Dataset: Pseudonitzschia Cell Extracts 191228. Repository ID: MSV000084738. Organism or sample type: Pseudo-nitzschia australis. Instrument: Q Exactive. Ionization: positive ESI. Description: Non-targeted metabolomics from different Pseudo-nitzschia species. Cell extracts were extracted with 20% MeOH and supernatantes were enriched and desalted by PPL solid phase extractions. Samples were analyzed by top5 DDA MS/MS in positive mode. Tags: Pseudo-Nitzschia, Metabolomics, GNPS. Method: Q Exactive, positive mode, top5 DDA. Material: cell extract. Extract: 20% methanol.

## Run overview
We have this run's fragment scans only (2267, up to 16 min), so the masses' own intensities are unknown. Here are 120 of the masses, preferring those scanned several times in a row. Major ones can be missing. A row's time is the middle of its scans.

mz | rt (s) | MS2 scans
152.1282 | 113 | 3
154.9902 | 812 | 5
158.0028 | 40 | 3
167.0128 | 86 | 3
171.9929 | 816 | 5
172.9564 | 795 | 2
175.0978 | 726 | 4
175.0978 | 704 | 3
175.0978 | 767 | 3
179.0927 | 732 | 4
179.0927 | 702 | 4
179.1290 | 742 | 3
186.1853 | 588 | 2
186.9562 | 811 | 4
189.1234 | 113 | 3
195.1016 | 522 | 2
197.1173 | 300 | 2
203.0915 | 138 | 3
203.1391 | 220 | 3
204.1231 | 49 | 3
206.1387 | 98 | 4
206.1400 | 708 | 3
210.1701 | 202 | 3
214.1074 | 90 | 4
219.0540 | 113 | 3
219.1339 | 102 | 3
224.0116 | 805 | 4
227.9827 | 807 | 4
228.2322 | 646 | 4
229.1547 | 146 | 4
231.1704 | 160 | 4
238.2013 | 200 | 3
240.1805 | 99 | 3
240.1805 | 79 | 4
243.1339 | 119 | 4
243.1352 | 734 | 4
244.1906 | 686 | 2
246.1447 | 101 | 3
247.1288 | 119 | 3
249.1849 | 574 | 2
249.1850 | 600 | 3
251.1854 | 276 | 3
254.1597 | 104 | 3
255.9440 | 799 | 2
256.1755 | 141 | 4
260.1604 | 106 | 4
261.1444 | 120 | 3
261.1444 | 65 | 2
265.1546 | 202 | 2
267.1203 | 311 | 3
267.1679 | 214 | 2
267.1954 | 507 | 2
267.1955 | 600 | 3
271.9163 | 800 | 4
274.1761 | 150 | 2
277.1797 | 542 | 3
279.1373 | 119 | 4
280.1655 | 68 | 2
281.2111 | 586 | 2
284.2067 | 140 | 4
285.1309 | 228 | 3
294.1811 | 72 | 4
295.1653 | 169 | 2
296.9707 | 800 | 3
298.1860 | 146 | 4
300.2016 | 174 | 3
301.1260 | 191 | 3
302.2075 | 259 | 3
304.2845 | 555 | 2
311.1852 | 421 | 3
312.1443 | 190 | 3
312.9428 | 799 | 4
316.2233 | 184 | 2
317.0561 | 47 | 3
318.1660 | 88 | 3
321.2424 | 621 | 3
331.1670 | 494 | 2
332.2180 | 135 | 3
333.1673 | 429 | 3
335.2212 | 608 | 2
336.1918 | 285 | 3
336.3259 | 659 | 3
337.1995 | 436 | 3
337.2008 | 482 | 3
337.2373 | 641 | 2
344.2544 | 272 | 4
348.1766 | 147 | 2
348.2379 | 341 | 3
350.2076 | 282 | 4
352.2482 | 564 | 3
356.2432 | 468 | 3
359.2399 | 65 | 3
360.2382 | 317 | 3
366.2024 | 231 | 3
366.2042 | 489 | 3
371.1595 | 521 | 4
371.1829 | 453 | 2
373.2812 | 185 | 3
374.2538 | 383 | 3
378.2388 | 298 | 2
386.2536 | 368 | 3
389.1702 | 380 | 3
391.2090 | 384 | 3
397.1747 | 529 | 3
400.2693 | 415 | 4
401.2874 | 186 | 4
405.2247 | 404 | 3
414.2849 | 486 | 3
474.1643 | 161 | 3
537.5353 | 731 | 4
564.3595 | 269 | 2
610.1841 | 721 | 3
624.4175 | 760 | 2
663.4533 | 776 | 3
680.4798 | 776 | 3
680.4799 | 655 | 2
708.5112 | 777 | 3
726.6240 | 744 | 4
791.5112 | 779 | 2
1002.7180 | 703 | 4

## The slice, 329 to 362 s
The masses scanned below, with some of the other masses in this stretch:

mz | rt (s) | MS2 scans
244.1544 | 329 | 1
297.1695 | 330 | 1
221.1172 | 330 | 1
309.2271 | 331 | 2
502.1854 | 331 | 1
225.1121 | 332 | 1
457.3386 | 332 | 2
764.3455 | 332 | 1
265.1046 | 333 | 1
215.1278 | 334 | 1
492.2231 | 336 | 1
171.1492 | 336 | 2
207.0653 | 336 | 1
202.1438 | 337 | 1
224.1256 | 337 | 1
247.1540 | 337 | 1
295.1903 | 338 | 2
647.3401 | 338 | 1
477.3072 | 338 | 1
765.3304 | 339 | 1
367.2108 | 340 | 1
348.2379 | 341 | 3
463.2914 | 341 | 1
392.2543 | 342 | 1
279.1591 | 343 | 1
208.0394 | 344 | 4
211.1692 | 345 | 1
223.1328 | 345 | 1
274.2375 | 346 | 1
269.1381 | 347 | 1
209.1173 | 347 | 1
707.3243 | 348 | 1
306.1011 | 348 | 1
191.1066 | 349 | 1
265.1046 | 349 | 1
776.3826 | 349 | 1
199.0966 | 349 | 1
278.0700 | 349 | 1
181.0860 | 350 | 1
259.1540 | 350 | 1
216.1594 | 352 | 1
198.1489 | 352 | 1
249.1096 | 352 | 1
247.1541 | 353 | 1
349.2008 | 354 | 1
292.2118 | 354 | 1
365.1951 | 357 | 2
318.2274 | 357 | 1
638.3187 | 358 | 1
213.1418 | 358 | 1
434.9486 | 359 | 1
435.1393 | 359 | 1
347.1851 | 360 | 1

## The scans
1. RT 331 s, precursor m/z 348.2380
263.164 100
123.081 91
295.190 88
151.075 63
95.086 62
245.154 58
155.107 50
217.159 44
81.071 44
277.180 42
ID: The ion is C17H34NO6+.
Peak formulas, by exact mass: 295.190 = C17H27O4+ (2 H2O + NH3 lost); 277.180 = C17H25O3+; 263.164 = C16H23O3+; 245.154 = C16H21O2+; 217.159 = C15H21O+; 155.107 = C9H15O2+; 151.075 = C9H11O2+; 123.081 = C8H11O+; 95.086 = C7H11+; 81.071 = C6H9+

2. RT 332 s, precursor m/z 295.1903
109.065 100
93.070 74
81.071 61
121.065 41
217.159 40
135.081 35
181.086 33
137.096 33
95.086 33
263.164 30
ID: The ion is C17H27O4+.
Peak formulas, by exact mass: 263.164 = C16H23O3+ (CH4O lost); 217.159 = C15H21O+ (C2H6O3 lost); 181.086 = C10H13O3+; 137.096 = C9H13O+; 135.081 = C9H11O+; 121.065 = C8H9O+; 109.065 = C7H9O+; 95.086 = C7H11+; 93.070 = C7H9+; 81.071 = C6H9+

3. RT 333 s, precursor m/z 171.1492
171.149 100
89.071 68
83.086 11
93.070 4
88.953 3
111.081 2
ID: C9H19N2O+; most likely C9H18N2O as [M+H]+. No structure assigned.
Peak formulas, by exact mass: 171.149 = C9H19N2O+ (precursor); 93.070 = C7H9+; 89.071 = C3H9N2O+ (C6H10 lost); 83.086 = C6H11+ (C3H8N2O lost)
Structure candidates for C9H18N2O [M+H]+, most likely first: 2-amino-N-cyclohexylpropanamide, CC(N)C(=O)NC1CCCCC1: 0.08; 2-(methylamino)-N-(1-methylcyclopentyl)acetamide, CNCC(=O)NC1(C)CCCC1: 0.04; 1-Cyclohexyl-3-ethylurea, CCNC(=O)NC1CCCCC1: 0.04; not listed: 0.84

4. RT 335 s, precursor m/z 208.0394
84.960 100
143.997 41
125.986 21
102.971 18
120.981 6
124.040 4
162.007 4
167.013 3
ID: Probably not a sample metabolite as such: calcium adduct ion, CaC7H10N3O2+.

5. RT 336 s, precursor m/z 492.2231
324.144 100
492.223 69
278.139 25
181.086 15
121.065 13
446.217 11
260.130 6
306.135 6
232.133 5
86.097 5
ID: The ion is C25H34NO9+.
Peak formulas, by exact mass: 492.223 = C25H34NO9+ (precursor); 446.217 = C24H32NO7+ (CH2O2 lost); 324.144 = C16H22NO6+; 306.135 = C16H20NO5+; 278.139 = C15H20NO4+; 232.133 = C14H18NO2+; 181.086 = C10H13O3+; 121.065 = C8H9O+; 86.097 = C5H12N+

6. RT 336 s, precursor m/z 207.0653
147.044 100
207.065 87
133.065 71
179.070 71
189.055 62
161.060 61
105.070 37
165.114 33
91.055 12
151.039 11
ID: The ion is C11H11O4+.
Peak formulas, by exact mass: 207.065 = C11H11O4+ (precursor); 189.055 = C11H9O3+ (H2O lost); 179.070 = C10H11O3+ (CO lost); 161.060 = C10H9O2+ (CH2O2 lost); 151.039 = C8H7O3+ (C3H4O lost); 147.044 = C9H7O2+ (C2H4O2 lost); 133.065 = C9H9O+ (C2H2O3 lost); 105.070 = C8H9+; 91.055 = C7H7+

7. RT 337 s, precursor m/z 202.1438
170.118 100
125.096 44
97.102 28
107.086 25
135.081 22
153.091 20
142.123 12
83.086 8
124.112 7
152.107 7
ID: The ion is C10H20NO3+.
Peak formulas, by exact mass: 170.118 = C9H16NO2+ (CH4O lost); 153.091 = C9H13O2+; 152.107 = C9H14NO+; 142.123 = C8H16NO+ (C2H4O2 lost); 135.081 = C9H11O+; 125.096 = C8H13O+ (C2H7NO2 lost); 124.112 = C8H14N+ (C2H6O3 lost); 107.086 = C8H11+; 97.102 = C7H13+; 83.086 = C6H11+

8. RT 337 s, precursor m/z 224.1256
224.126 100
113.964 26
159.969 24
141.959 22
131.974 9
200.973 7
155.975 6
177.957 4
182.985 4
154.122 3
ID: The ion is C10H19NNaO3+. Another ion of the same compound would help confirm this.

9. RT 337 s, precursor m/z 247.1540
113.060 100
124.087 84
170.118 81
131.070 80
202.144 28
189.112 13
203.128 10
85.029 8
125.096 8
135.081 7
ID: The ion is C12H23O5+.
Peak formulas, by exact mass: 203.128 = C10H19O4+ (C2H4O lost); 189.112 = C9H17O4+ (C3H6O lost); 135.081 = C9H11O+; 131.070 = C6H11O3+; 125.096 = C8H13O+; 113.060 = C6H9O2+; 85.029 = C4H5O2+

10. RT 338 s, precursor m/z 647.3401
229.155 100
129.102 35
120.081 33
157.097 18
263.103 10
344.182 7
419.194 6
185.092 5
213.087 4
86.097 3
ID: By mass alone: 157.097 C7H13N2O2+, 129.102 C6H13N2O+, 120.081 C8H10N+. Ranked ion formulas (unconfirmed): C31H47N6O9+, score 0.11. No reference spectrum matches.

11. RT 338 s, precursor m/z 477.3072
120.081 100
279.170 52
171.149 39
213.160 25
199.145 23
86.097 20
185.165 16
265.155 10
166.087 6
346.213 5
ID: C25H41N4O5+; most likely C25H40N4O5 as [M+H]+. No structure assigned.
Peak formulas, by exact mass: 346.213 = C19H28N3O3+; 279.170 = C15H23N2O3+; 265.155 = C14H21N2O3+; 213.160 = C11H21N2O2+; 199.145 = C10H19N2O2+; 185.165 = C10H21N2O+; 171.149 = C9H19N2O+; 166.087 = C9H12NO2+; 120.081 = C8H10N+; 86.097 = C5H12N+

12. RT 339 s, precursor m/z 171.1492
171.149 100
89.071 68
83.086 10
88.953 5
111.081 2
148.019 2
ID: C9H19N2O+; most likely C9H18N2O as [M+H]+. No structure assigned.
Peak formulas, by exact mass: 171.149 = C9H19N2O+ (precursor); 89.071 = C3H9N2O+ (C6H10 lost); 83.086 = C6H11+ (C3H8N2O lost)
Structure candidates for C9H18N2O [M+H]+, most likely first: 2-amino-N-cyclohexylpropanamide, CC(N)C(=O)NC1CCCCC1: 0.08; 2-(methylamino)-N-(1-methylcyclopentyl)acetamide, CNCC(=O)NC1(C)CCCC1: 0.04; 1-Cyclohexyl-3-ethylurea, CCNC(=O)NC1CCCCC1: 0.04; not listed: 0.84

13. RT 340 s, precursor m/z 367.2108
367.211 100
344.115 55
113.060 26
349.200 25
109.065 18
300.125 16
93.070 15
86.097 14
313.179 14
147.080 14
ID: Neutral losses: H2O to 349.200, 3 H2O to 313.179. By mass alone: 113.060 C6H9O2+, 109.065 C7H9O+, 93.070 C7H9+, 86.097 C5H12N+. No confident formula. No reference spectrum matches.

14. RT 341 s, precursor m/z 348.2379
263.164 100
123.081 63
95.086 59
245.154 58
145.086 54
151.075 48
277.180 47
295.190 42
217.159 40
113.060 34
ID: The ion is C17H34NO6+.
Peak formulas, by exact mass: 295.190 = C17H27O4+ (2 H2O + NH3 lost); 277.180 = C17H25O3+; 263.164 = C16H23O3+; 245.154 = C16H21O2+; 217.159 = C15H21O+; 151.075 = C9H11O2+; 145.086 = C7H13O3+; 123.081 = C8H11O+; 113.060 = C6H9O2+; 95.086 = C7H11+

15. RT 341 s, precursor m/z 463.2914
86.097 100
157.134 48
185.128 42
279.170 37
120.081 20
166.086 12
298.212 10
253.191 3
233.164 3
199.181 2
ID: C24H39N4O5+; most likely C24H38N4O5 as [M+H]+. No structure assigned. Class: Polypeptides.
Peak formulas, by exact mass: 298.212 = C15H28N3O3+; 279.170 = C15H23N2O3+; 185.128 = C9H17N2O2+; 166.086 = C9H12NO2+; 157.134 = C8H17N2O+; 120.081 = C8H10N+; 86.097 = C5H12N+

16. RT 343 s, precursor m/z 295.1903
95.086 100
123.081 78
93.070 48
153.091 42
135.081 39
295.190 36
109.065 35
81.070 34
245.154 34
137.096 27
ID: The ion is C17H27O4+.
Peak formulas, by exact mass: 295.190 = C17H27O4+ (precursor); 245.154 = C16H21O2+; 153.091 = C9H13O2+; 137.096 = C9H13O+; 135.081 = C9H11O+; 123.081 = C8H11O+; 109.065 = C7H9O+; 95.086 = C7H11+; 93.070 = C7H9+; 81.070 = C6H9+

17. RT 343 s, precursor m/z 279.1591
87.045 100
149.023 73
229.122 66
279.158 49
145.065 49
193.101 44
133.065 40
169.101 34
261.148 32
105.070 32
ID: C16H23O4+; most likely C16H22O4 as [M+H]+. No structure assigned.
Peak formulas, by exact mass: 279.158 = C16H23O4+ (precursor); 229.122 = C15H17O2+; 193.101 = C15H13+; 169.101 = C13H13+; 149.023 = C8H5O3+; 145.065 = C10H9O+; 133.065 = C9H9O+; 105.070 = C8H9+; 87.045 = C4H7O2+

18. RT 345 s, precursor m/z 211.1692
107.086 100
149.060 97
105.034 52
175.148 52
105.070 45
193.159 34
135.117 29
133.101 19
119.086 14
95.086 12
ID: The ion is C13H23O2+.
Peak formulas, by exact mass: 193.159 = C13H21O+ (H2O lost); 175.148 = C13H19+ (2 H2O lost); 135.117 = C10H15+ (C3H8O2 lost); 133.101 = C10H13+; 107.086 = C8H11+; 105.070 = C8H9+; 95.086 = C7H11+

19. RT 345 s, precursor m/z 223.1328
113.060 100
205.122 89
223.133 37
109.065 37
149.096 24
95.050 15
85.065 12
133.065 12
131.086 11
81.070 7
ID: The ion is C13H19O3+.
Peak formulas, by exact mass: 223.133 = C13H19O3+ (precursor); 205.122 = C13H17O2+ (H2O lost); 149.096 = C10H13O+ (C3H6O2 lost); 133.065 = C9H9O+ (C4H10O2 lost); 131.086 = C10H11+ (C3H8O3 lost); 113.060 = C6H9O2+; 109.065 = C7H9O+; 95.050 = C6H7O+; 85.065 = C5H9O+; 81.070 = C6H9+

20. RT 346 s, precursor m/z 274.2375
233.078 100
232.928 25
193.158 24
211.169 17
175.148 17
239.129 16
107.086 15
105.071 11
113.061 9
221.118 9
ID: Best ion formula, uncertain: C15H32NO3+. The call may need more than this one scan. Much of the strong signal is not assigned to this ion.

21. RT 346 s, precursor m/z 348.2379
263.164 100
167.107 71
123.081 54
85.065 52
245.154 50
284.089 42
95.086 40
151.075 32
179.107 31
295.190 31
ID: C17H34NO6+; most likely C17H30O6 as [M+NH4]+. No structure assigned.
Peak formulas, by exact mass: 295.190 = C17H27O4+ (2 H2O + NH3 lost); 263.164 = C16H23O3+; 245.154 = C16H21O2+; 179.107 = C11H15O2+; 167.107 = C10H15O2+; 151.075 = C9H11O2+; 123.081 = C8H11O+; 95.086 = C7H11+; 85.065 = C5H9O+

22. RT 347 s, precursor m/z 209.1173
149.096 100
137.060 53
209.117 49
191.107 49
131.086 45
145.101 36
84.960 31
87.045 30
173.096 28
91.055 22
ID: The ion is C12H17O3+.
Peak formulas, by exact mass: 209.117 = C12H17O3+ (precursor); 191.107 = C12H15O2+ (H2O lost); 173.096 = C12H13O+ (2 H2O lost); 149.096 = C10H13O+ (C2H4O2 lost); 145.101 = C11H13+ (CH2O2 + H2O lost); 137.060 = C8H9O2+ (C4H8O lost); 131.086 = C10H11+ (C2H6O3 lost); 91.055 = C7H7+; 87.045 = C4H7O2+

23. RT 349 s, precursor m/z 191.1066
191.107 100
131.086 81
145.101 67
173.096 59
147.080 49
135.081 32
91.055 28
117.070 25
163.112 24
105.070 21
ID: The ion is C12H15O2+.
Peak formulas, by exact mass: 191.107 = C12H15O2+ (precursor); 173.096 = C12H13O+ (H2O lost); 163.112 = C11H15O+ (CO lost); 147.080 = C10H11O+ (C2H4O lost); 145.101 = C11H13+ (CH2O2 lost); 135.081 = C9H11O+ (C3H4O lost); 131.086 = C10H11+ (C2H4O2 lost); 117.070 = C9H9+ (C3H6O2 lost); 105.070 = C8H9+ (C4H6O2 lost); 91.055 = C7H7+

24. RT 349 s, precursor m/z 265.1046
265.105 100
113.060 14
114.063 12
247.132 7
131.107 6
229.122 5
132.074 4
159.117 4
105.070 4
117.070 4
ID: The ion is C12H18NaO5+. Another ion of the same compound would help confirm this.
Peak formulas, by exact mass: 265.105 = C12H18NaO5+ (precursor); 131.107 = C7H15O2+; 117.070 = C9H9+; 113.060 = C6H9O2+; 105.070 = C8H9+

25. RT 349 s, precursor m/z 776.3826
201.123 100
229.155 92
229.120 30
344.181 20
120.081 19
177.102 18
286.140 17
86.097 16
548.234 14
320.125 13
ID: By mass alone: 120.081 C8H10N+, 86.097 C5H12N+. No confident formula. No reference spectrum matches.

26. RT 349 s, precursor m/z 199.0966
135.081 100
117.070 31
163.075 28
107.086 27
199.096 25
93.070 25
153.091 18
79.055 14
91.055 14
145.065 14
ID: C10H15O4+; most likely C10H14O4 as [M+H]+. No structure assigned.
Peak formulas, by exact mass: 199.096 = C10H15O4+ (precursor); 163.075 = C10H11O2+ (2 H2O lost); 153.091 = C9H13O2+ (CH2O2 lost); 145.065 = C10H9O+ (3 H2O lost); 135.081 = C9H11O+ (CH2O2 + H2O lost); 117.070 = C9H9+; 107.086 = C8H11+ (C2H4O4 lost); 93.070 = C7H9+; 91.055 = C7H7+; 79.055 = C6H7+

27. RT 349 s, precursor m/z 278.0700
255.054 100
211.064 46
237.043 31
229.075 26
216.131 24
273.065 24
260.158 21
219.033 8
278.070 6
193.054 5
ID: Likely metal adduct ion.

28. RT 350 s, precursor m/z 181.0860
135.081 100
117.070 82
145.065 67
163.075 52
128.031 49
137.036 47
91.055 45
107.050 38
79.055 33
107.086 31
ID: Appears at about the same time as scan 26, and together they fit one molecule, C10H14O4, as [M+H]+ there and [M+H-H2O]+ here. So this ion is probably C10H13O3+.
Peak formulas, by exact mass: 163.075 = C10H11O2+ (H2O lost); 145.065 = C10H9O+ (2 H2O lost); 135.081 = C9H11O+ (CH2O2 lost); 117.070 = C9H9+ (CH2O2 + H2O lost); 107.086 = C8H11+ (C2H2O3 lost); 107.050 = C7H7O+ (C3H6O2 lost); 91.055 = C7H7+ (C3H6O3 lost); 79.055 = C6H7+

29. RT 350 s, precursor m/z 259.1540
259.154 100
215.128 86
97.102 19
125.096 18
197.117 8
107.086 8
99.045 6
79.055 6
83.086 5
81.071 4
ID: [M+H]+ of C13H22O5; best candidate, uncertain: 1,4,7-trioxacyclohexadecane-8,16-dione, O=C1CCCCCCCC(=O)OCCOCCO1.
Peak formulas, by exact mass: 259.154 = C13H23O5+ (precursor); 215.128 = C11H19O4+ (C2H4O lost); 197.117 = C11H17O3+ (C2H6O2 lost); 125.096 = C8H13O+; 107.086 = C8H11+; 99.045 = C5H7O2+; 97.102 = C7H13+; 83.086 = C6H11+; 81.071 = C6H9+; 79.055 = C6H7+
Structure candidates, most likely first: 1,4,7-trioxacyclohexadecane-8,16-dione, O=C1CCCCCCCC(=O)OCCOCCO1 as [M+H]+: 0.55; 9-[2-(2-hydroxyethoxy)ethoxy]-9-oxononanoic acid, O=C(O)CCCCCCCC(=O)OCCOCCO as [M+H-H2O]+: 0.05; bis(2-hydroxyethyl) nonanedioate, O=C(CCCCCCCC(=O)OCCO)OCCO as [M+H-H2O]+: 0.04; not listed: 0.36

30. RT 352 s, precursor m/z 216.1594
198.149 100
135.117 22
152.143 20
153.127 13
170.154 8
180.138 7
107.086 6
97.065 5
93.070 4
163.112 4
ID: C11H22NO3+; most likely C11H21NO3 as [M+H]+. No structure assigned.
Peak formulas, by exact mass: 198.149 = C11H20NO2+ (H2O lost); 180.138 = C11H18NO+ (2 H2O lost); 170.154 = C10H20NO+ (CH2O2 lost); 153.127 = C10H17O+ (CH5NO2 lost); 152.143 = C10H18N+ (CH2O2 + H2O lost); 135.117 = C10H15+; 107.086 = C8H11+; 97.065 = C6H9O+; 93.070 = C7H9+
Structure candidates for C11H21NO3 [M+H]+, most likely first: 11-amino-11-oxoundecanoic acid, NC(=O)CCCCCCCCCC(=O)O (in silico): 0.19; 11-amino-2-oxoundecanoic acid, NCCCCCCCCCC(=O)C(=O)O: 0.03; not listed: 0.78

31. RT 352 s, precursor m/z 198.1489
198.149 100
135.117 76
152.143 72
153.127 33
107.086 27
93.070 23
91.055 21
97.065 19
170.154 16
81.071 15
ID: Appears at about the same time as scan 30, and together they fit one molecule, C11H21NO3, as [M+H]+ there and [M+H-H2O]+ here. The ion is then C11H20NO2+.
Peak formulas, by exact mass: 198.149 = C11H20NO2+ (precursor); 170.154 = C10H20NO+ (CO lost); 153.127 = C10H17O+ (CH3NO lost); 152.143 = C10H18N+ (CH2O2 lost); 135.117 = C10H15+ (CH5NO2 lost); 107.086 = C8H11+ (C3H9NO2 lost); 97.065 = C6H9O+; 93.070 = C7H9+; 91.055 = C7H7+; 81.071 = C6H9+

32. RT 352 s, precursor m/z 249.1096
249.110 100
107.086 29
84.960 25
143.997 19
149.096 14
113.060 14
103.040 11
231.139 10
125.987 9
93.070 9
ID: Best ion formula, uncertain: C12H18NaO4+. The call may need more than this one scan.
Peak formulas, by exact mass: 249.110 = C12H18NaO4+ (precursor); 149.096 = C10H13O+; 113.060 = C6H9O2+; 107.086 = C8H11+; 103.040 = C4H7O3+; 93.070 = C7H9+

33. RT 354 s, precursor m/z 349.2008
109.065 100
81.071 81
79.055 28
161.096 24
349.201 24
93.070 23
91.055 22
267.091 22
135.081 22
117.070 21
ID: C20H29O5+; most likely C20H28O5 as [M+H]+. No structure assigned.
Peak formulas, by exact mass: 349.201 = C20H29O5+ (precursor); 161.096 = C11H13O+; 135.081 = C9H11O+; 117.070 = C9H9+; 109.065 = C7H9O+; 93.070 = C7H9+; 91.055 = C7H7+; 81.071 = C6H9+; 79.055 = C6H7+

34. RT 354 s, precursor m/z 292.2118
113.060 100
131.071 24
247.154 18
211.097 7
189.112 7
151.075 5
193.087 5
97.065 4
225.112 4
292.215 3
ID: C14H30NO5+; most likely C14H26O5 as [M+NH4]+. No structure assigned.
Peak formulas, by exact mass: 292.215 = C14H30NO5+ (precursor); 247.154 = C12H23O5+ (C2H7N lost); 189.112 = C9H17O4+; 151.075 = C9H11O2+; 131.071 = C6H11O3+; 113.060 = C6H9O2+; 97.065 = C6H9O+

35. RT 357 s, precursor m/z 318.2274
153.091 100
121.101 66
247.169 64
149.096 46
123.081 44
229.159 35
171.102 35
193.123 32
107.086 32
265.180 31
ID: C16H32NO5+; most likely C16H28O5 as [M+NH4]+. No structure assigned.
Peak formulas, by exact mass: 265.180 = C16H25O3+ (2 H2O + NH3 lost); 247.169 = C16H23O2+; 229.159 = C16H21O+; 171.102 = C9H15O3+; 153.091 = C9H13O2+; 149.096 = C10H13O+; 123.081 = C8H11O+; 121.101 = C9H13+; 107.086 = C8H11+

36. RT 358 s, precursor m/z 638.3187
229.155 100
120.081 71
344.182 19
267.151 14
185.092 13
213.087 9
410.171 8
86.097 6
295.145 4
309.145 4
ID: C33H44N5O8+; most likely C33H43N5O8 as [M+H]+. No structure assigned. Class: Polypeptides.
Peak formulas, by exact mass: 410.171 = C22H24N3O5+; 344.182 = C15H26N3O6+; 309.145 = C15H21N2O5+; 295.145 = C18H19N2O2+; 229.155 = C11H21N2O3+; 213.087 = C9H13N2O4+; 185.092 = C8H13N2O3+; 120.081 = C8H10N+; 86.097 = C5H12N+
Structure candidates for C33H43N5O8 [M+H]+, most likely first: CCC(C)C(NC(=O)C1CCCN1C(=O)C(Cc1ccccc1)NC(=O)C(CC(=O)O)NC(=O)C(N)Cc1ccccc1)C(=O)O (in silico): 0.10; CC(C)CC(NC(=O)C1CCCN1C(=O)C(Cc1ccccc1)NC(=O)C(CC(=O)O)NC(=O)C(N)Cc1ccccc1)C(=O)O (in silico): 0.04; not listed: 0.86

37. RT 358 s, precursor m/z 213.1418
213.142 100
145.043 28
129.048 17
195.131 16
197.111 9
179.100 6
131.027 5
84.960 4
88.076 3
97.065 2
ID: Neutral losses: H2O to 195.131. No confident formula. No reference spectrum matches.

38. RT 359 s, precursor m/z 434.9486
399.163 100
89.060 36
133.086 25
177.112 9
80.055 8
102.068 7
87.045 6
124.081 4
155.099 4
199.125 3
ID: By mass alone: 133.086 C6H13O3+, 89.060 C4H9O2+, 87.045 C4H7O2+. No confident formula. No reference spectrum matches.

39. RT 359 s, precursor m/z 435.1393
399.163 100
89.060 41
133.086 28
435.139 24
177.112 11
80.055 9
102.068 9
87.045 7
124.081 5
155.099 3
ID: Neutral losses: HCl to 399.163. By mass alone: 133.086 C6H13O3+, 89.060 C4H9O2+, 87.045 C4H7O2+. No confident formula. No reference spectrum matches.

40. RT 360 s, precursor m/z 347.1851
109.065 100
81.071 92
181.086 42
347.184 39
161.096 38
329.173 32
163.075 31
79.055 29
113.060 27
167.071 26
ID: The ion is C20H27O5+.
Peak formulas, by exact mass: 347.184 = C20H27O5+ (precursor); 181.086 = C10H13O3+; 167.071 = C9H11O3+; 163.075 = C10H11O2+; 161.096 = C11H13O+; 113.060 = C6H9O2+; 109.065 = C7H9O+; 81.071 = C6H9+; 79.055 = C6H7+

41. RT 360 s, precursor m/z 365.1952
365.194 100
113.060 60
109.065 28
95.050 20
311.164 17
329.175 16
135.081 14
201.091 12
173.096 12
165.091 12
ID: Neutral losses: 2 H2O to 329.175, 3 H2O to 311.164. Ranked ion formulas (unconfirmed): C20H29O6+, score 0.85. If right, neutral C20H28O6, [M+H]+. Assuming C20H29O6+: fragments: 329.175 C20H25O4+, 311.164 C20H23O3+, 201.091 C13H13O2+, 173.096 C12H13O+, 165.091 C10H13O2+, 135.081 C9H11O+, 113.060 C6H9O2+, 109.065 C7H9O+, 95.050 C6H7O+. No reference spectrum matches.

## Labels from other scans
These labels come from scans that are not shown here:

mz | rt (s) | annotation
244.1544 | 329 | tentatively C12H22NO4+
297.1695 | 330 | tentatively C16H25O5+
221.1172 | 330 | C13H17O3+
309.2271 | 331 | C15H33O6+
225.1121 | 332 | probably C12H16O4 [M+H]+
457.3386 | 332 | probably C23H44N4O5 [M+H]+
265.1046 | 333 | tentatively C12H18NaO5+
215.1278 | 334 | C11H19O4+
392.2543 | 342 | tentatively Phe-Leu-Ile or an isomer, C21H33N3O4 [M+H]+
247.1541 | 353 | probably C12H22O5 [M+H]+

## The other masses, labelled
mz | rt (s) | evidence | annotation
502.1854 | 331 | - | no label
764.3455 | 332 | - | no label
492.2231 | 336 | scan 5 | C25H34NO9+
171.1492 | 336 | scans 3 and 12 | probably C9H18N2O [M+H]+
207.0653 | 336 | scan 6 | C11H11O4+
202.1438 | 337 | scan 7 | C10H20NO3+
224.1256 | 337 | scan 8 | probably C10H19NNaO3+
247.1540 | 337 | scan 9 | C12H23O5+
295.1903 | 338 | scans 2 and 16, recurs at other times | C17H27O4+ (perhaps background, or a peak's tail)
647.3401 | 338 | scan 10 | no label
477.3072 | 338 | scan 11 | probably C25H40N4O5 [M+H]+
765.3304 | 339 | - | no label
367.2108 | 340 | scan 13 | no label
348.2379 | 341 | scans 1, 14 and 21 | probably C17H30O6 [M+NH4]+
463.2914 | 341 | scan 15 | probably C24H38N4O5 [M+H]+
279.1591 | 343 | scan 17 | probably C16H22O4 [M+H]+
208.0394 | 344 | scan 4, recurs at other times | probably a calcium adduct ion (perhaps background, or a peak's tail)
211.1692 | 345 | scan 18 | C13H23O2+
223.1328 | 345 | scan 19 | C13H19O3+
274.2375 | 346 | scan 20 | tentatively C15H32NO3+ (the spectrum may be mixed)
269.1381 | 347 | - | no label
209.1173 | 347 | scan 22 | C12H17O3+
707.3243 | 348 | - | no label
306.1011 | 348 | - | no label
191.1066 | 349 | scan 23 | C12H15O2+
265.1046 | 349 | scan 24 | probably C12H18NaO5+
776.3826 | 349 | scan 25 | no label
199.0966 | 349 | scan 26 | probably C10H14O4 [M+H]+
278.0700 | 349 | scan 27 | probably a metal adduct ion
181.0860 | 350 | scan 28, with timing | probably [M+H-H2O]+ of the molecule that gives 199.0966 (C10H14O4)
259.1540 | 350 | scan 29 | tentatively 1,4,7-trioxacyclohexadecane-8,16-dione, C13H22O5 [M+H]+, usually a lab contaminant
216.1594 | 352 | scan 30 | probably C11H21NO3 [M+H]+
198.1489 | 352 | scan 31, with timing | probably [M+H-H2O]+ of the molecule that gives 216.1594 (C11H21NO3)
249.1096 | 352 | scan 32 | tentatively C12H18NaO4+
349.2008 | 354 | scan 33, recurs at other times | probably C20H28O5 [M+H]+ (perhaps background, or a peak's tail)
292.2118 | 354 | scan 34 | probably C14H26O5 [M+NH4]+
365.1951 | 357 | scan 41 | no label
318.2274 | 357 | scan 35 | probably C16H28O5 [M+NH4]+
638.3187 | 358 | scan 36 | probably C33H43N5O8 [M+H]+
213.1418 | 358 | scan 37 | no label
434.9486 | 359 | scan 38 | no label
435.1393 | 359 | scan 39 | no label
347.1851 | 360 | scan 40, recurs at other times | C20H27O5+ (perhaps background, or a peak's tail)

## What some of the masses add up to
- At 349 s, 2 masses probably come from one molecule, C10H14O4: 199.0966 [M+H]+ and 181.0860 [M+H-H2O]+.
- At 352 s, 2 masses probably come from one molecule, C11H21NO3: 216.1594 [M+H]+ and 198.1489 [M+H-H2O]+.